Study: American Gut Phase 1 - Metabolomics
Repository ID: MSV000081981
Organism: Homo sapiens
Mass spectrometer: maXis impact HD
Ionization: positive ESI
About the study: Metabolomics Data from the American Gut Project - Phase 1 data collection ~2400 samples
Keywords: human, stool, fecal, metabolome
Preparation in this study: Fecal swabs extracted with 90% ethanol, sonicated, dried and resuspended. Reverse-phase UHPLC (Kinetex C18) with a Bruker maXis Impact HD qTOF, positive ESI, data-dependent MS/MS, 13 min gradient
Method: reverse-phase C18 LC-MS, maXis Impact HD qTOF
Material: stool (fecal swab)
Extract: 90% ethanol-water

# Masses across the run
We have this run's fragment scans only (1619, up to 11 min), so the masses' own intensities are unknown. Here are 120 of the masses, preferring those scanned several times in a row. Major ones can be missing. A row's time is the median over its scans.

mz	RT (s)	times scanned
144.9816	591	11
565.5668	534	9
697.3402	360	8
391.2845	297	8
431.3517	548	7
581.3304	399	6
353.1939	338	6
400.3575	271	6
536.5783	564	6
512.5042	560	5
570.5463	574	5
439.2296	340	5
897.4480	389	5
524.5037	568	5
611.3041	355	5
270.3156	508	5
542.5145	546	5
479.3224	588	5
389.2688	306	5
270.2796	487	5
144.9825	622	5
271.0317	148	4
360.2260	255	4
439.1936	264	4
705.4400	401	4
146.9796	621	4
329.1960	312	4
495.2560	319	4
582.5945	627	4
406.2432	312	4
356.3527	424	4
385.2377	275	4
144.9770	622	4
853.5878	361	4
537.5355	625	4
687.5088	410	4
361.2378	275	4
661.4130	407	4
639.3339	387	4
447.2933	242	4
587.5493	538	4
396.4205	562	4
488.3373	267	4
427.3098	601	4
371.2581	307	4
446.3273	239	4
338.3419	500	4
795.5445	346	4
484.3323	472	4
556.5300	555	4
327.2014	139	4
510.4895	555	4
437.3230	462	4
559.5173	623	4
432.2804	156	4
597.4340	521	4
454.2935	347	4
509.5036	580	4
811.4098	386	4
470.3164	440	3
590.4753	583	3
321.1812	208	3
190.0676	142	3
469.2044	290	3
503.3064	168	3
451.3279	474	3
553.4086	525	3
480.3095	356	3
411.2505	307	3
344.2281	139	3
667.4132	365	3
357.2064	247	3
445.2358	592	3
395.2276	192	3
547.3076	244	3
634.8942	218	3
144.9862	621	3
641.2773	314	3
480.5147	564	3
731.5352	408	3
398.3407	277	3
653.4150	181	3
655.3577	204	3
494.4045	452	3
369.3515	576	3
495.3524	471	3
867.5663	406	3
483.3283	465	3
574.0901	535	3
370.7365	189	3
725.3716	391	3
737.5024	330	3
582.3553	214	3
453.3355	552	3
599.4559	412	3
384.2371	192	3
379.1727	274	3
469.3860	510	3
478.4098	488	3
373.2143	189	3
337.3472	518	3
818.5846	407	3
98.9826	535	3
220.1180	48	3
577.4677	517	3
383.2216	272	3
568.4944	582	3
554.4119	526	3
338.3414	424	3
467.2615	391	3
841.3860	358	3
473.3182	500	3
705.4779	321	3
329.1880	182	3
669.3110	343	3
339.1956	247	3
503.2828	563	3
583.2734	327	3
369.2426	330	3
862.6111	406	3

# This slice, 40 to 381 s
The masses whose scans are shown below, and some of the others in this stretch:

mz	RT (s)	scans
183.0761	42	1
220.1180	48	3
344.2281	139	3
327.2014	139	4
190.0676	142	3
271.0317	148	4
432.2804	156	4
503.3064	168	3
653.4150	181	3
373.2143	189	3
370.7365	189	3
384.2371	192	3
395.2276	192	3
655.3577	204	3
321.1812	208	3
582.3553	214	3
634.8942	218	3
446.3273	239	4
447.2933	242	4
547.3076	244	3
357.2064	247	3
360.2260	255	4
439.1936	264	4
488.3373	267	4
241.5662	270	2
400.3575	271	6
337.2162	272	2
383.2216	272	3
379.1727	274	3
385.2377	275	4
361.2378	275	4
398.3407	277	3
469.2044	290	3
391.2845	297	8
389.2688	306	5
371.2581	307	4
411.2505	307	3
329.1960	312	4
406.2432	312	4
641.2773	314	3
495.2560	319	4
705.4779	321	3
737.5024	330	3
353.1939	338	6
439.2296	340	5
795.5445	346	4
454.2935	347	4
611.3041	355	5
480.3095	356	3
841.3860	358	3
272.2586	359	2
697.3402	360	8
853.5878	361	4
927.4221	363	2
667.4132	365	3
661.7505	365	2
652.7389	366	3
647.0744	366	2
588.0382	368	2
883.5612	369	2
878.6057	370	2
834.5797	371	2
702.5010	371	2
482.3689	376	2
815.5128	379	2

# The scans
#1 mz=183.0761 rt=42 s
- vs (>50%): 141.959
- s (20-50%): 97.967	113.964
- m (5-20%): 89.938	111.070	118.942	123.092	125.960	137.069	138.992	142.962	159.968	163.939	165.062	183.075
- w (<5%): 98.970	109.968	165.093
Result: Likely inorganic or metal-containing ion.

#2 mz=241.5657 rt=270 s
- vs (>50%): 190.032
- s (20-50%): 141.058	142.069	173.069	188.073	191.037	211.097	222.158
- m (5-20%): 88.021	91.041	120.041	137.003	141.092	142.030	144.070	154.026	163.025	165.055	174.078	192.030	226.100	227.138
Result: Unknown.

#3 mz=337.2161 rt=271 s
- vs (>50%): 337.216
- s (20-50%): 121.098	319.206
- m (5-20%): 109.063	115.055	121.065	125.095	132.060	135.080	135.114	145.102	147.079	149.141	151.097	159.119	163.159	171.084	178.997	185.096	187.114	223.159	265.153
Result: Best ion formula, uncertain: C23H29O2+.

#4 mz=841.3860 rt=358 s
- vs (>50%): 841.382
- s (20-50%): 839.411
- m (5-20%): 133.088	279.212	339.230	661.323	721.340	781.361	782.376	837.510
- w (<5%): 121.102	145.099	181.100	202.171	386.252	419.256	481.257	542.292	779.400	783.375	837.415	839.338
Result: Best ion formula, uncertain: C39H62NaO18+. Another ion of the same compound would help confirm this.

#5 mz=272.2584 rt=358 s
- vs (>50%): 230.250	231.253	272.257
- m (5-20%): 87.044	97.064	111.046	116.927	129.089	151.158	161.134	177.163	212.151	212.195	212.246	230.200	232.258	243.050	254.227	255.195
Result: Best ion formula, uncertain: C16H34NO2+.

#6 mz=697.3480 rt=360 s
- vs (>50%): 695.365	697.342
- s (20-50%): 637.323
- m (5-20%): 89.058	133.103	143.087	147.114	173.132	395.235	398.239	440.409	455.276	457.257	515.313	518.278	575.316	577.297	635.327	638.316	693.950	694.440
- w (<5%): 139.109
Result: Mass differences fit C2H4O2 to 637.323. Low-mass fragments fit 173.132 C13H17+.

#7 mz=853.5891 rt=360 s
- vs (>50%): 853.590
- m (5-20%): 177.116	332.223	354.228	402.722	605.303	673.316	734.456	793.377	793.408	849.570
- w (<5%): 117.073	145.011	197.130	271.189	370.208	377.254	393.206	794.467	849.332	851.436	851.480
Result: Best ion formula, uncertain: C42H86NaO15+. Another ion of the same compound would help confirm this.

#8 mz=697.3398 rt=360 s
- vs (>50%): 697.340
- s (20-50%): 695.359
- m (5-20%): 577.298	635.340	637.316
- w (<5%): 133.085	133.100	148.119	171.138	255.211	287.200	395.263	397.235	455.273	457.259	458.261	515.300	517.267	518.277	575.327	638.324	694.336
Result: Best ion formula, uncertain: C33H54NaO14+.
Annotated peaks:
- 171.138 = C10H19O2+
- 255.211 = C19H27+
- 287.200 = C19H27O2+
- 395.263 = C19H39O8+
- 397.235 = C23H34NaO4+
- 515.300 = C30H43O7+
- 575.327 = C25H51O14+
- 635.340 = C32H52NaO11+
- 637.316 = C31H50NaO12+
- 697.340 = C33H54NaO14+ precursor

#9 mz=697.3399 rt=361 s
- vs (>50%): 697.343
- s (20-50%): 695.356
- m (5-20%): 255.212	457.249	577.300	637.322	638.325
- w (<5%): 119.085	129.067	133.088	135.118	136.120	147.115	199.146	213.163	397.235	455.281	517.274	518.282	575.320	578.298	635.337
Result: Best ion formula, uncertain: C33H54NaO14+. This scan alone may not settle the call.

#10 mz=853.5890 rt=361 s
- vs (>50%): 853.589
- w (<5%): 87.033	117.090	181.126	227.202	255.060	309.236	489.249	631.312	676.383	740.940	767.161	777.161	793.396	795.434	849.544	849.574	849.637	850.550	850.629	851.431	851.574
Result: Best ion formula, uncertain: C42H86NaO15+. Another ion of the same compound would help confirm this.

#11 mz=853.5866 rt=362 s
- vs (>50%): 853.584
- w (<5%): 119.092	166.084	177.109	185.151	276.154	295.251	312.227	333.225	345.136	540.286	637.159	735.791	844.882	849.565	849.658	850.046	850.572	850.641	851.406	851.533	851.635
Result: Best ion formula, uncertain: C42H86NaO15+. Another ion of the same compound would help confirm this.

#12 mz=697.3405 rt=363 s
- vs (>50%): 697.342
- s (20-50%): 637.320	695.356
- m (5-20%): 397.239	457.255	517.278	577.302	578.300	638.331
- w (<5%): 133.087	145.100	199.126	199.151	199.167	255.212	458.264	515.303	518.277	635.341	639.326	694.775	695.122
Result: Best ion formula, uncertain: C33H54NaO14+. This scan alone may not settle the call.
Annotated peaks:
- 145.100 = C11H13+
- 457.255 = C25H38NaO6+
- 515.303 = C23H47O12+
- 517.278 = C27H42NaO8+
- 577.302 = C31H45O10+
- 635.341 = C32H52NaO11+
- 638.331 = C33H50O12+•
- 697.342 = C33H54NaO14+ precursor

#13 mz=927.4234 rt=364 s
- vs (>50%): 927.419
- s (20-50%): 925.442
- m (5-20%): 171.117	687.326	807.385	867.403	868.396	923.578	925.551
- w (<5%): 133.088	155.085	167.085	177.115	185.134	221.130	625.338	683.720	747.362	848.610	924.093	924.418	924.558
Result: Best ion formula, uncertain: C43H68NaO20+. This scan alone may not settle the call.

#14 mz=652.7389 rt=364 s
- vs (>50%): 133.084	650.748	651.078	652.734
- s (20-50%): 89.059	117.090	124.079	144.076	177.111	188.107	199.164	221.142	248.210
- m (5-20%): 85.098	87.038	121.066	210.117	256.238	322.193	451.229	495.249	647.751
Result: Low-mass fragments fit 144.076 C5H10N3O2+, 89.059 C4H9O2+. Often a marker: 89.059 (polyethylene glycol unit); isomers are possible.

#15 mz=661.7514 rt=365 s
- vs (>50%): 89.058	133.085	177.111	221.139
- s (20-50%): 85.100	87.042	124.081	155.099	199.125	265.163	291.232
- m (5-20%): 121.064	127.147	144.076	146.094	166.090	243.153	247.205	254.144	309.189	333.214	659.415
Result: Low-mass fragments fit 144.076 C5H10N3O2+, 127.147 C9H19+.

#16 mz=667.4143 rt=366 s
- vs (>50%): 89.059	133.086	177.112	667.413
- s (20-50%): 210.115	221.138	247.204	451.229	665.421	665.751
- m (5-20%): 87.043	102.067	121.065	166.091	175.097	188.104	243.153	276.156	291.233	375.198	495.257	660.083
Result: Low-mass fragments fit 133.086 C6H13O3+, 121.065 C8H9O+, 89.059 C4H9O2+, 87.043 C4H7O2+. Often a marker: 133.086 (polyethylene glycol unit), 89.059 (polyethylene glycol unit); isomers are possible.

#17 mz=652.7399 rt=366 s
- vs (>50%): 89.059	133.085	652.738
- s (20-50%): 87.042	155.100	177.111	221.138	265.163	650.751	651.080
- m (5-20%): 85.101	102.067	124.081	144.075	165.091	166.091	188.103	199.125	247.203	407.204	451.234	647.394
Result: Low-mass fragments fit 144.075 C5H10N3O2+, 89.059 C4H9O2+, 85.101 C6H13+. Often a marker: 89.059 (polyethylene glycol unit); isomers are possible.

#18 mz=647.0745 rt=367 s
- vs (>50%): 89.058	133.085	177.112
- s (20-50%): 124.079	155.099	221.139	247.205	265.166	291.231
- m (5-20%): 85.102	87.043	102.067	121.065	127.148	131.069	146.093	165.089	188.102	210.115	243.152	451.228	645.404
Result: Low-mass fragments fit 127.148 C9H19+, 121.065 C8H9O+, 87.043 C4H7O2+, 85.102 C6H13+.

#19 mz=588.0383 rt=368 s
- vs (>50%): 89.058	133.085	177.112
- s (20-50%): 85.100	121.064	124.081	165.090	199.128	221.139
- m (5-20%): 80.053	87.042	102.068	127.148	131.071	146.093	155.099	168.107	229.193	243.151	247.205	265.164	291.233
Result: Low-mass fragments fit 131.071 C6H11O3+, 127.148 C9H19+, 85.100 C6H13+.

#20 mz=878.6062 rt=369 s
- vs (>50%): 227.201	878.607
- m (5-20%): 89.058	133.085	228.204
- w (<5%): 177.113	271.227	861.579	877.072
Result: [M+NH4]+ of C42H84O17; probably CCCCCCCCCCCC(=O)OCCOCCOCCOCCOCCOCCOCCOCCOCCOCCOCCOCCOCCOCCOCCO or a near isomer. Class: Fatty Acyls.
Annotated peaks:
- 133.085 = C6H13O3+
- 227.201 = C14H27O2+
- 878.607 = C42H88NO17+ precursor

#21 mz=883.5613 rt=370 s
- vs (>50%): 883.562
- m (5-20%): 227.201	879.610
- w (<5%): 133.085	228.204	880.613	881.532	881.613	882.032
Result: Comes out with scan 20, and together they fit one molecule, C42H84O17, as [M+NH4]+ there and [M+Na]+ here. So this ion is probably C42H84NaO17+.

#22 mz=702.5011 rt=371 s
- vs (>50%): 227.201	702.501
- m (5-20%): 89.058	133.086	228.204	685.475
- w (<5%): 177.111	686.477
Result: [M+NH4]+ of C34H68O13; probably CCCCCCCCCCCC(=O)OCCOCCOCCOCCOCCOCCOCCOCCOCCOCCOCCO or a near isomer. Class: Fatty Acyls.
Annotated peaks:
- 133.086 = C6H13O3+
- 177.111 = C8H17O4+
- 227.201 = C14H27O2+
- 685.475 = C34H69O13+
- 702.501 = C34H72NO13+ precursor

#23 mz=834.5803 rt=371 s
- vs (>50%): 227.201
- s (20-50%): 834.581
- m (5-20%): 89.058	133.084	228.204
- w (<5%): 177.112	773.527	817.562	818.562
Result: [M+NH4]+ of C40H80O16; probably CCCCCCCCCCCC(=O)OCCOCCOCCOCCOCCOCCOCCOCCOCCOCCOCCOCCOCCOCCO or a near isomer. Class: Fatty Acyls.
Annotated peaks:
- 227.201 = C14H27O2+
- 773.527 = C38H77O15+
- 834.581 = C40H84NO16+ precursor

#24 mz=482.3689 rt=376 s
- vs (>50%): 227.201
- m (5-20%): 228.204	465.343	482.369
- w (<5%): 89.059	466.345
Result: [M+NH4]+ of C24H48O8; probably CCCCCCCCCCCC(=O)OCCOCCOCCOCCOCCOCCO or a near isomer. Class: Fatty Acyls.
Annotated peaks:
- 227.201 = C14H27O2+
- 465.343 = C24H49O8+
- 482.369 = C24H52NO8+ precursor

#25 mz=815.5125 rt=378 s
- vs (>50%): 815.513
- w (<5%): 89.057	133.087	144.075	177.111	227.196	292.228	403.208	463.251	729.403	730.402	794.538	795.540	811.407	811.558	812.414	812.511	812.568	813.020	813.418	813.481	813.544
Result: Best ion formula, uncertain: C41H76NaO14+. Another ion of the same compound would help confirm this.

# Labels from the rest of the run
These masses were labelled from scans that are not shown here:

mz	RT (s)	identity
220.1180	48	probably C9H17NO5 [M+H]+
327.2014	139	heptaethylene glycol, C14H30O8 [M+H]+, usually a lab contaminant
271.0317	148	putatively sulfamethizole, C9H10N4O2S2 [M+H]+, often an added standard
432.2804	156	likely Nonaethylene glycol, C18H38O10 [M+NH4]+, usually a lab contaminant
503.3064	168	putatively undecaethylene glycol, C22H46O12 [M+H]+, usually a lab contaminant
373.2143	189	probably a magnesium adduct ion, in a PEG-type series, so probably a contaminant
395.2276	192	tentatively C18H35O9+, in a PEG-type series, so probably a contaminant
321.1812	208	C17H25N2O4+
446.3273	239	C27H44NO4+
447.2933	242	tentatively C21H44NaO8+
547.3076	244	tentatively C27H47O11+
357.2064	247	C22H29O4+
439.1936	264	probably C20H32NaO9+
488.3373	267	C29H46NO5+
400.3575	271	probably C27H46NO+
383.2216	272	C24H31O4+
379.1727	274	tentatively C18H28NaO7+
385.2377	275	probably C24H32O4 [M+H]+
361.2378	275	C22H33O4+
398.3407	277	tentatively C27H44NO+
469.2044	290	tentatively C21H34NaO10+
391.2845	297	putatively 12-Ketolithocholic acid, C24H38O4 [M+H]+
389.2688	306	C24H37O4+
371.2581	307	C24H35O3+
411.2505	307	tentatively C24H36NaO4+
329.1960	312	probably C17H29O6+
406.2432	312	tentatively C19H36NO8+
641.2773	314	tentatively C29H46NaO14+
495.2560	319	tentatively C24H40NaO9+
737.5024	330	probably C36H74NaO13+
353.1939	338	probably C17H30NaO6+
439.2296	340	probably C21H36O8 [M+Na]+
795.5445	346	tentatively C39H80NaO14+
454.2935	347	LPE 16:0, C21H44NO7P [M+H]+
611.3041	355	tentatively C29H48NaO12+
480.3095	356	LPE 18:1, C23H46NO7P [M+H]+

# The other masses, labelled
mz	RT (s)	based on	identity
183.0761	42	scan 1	probably an inorganic or metal-containing ion
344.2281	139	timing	probably [M+NH4]+ of the molecule that gives 327.2014 (heptaethylene glycol), usually a lab contaminant
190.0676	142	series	probably an ethoxylated polymer, in a series 44.026 Da apart in neutral mass
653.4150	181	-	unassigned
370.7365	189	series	probably an ethoxylated polymer, in a series 44.026 Da apart in neutral mass
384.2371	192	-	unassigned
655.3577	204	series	probably an ethoxylated polymer, in a series 44.026 Da apart in neutral mass
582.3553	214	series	probably an ethoxylated polymer, in a series 44.026 Da apart in neutral mass
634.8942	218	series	probably an ethoxylated polymer, in a series 44.026 Da apart in neutral mass
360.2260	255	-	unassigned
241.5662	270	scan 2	unassigned
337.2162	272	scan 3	tentatively C23H29O2+
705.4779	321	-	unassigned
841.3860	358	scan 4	tentatively C39H62NaO18+
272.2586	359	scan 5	tentatively C16H34NO2+
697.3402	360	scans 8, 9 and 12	tentatively C33H54NaO14+
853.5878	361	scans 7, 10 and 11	tentatively C42H86NaO15+
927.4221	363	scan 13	tentatively C43H68NaO20+
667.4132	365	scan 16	unassigned
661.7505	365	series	probably an ethoxylated polymer, in a series 44.026 Da apart in neutral mass
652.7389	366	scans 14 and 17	unassigned
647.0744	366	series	probably an ethoxylated polymer, in a series 44.026 Da apart in neutral mass
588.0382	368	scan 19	unassigned
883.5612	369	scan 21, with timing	probably [M+Na]+ of the molecule that gives 878.6057 (C42H84O17), usually a lab contaminant
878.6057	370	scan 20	likely CCCCCCCCCCCC(=O)OCCOCCOCCOCCOCCOCCOCCOCCOCCOCCOCCOCCOCCOCCOCCO or an isomer, C42H84O17 [M+NH4]+, usually a lab contaminant
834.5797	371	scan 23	likely CCCCCCCCCCCC(=O)OCCOCCOCCOCCOCCOCCOCCOCCOCCOCCOCCOCCOCCOCCO or an isomer, C40H80O16 [M+NH4]+, usually a lab contaminant
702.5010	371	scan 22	likely CCCCCCCCCCCC(=O)OCCOCCOCCOCCOCCOCCOCCOCCOCCOCCOCCO or an isomer, C34H68O13 [M+NH4]+, usually a lab contaminant
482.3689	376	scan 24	likely CCCCCCCCCCCC(=O)OCCOCCOCCOCCOCCOCCO or an isomer, C24H48O8 [M+NH4]+, usually a lab contaminant
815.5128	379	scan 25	tentatively C41H76NaO14+

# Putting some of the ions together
- At 139 s, 2 masses probably come from one molecule, heptaethylene glycol (C14H30O8), usually a lab contaminant: 327.2014 [M+H]+ and 344.2281 [M+NH4]+.
- At 370 s, 2 masses probably come from one molecule, likely CCCCCCCCCCCC(=O)OCCOCCOCCOCCOCCOCCOCCOCCOCCOCCOCCOCCOCCOCCOCCO or an isomer (C42H84O17), usually a lab contaminant: 878.6057 [M+NH4]+ and 883.5612 [M+Na]+.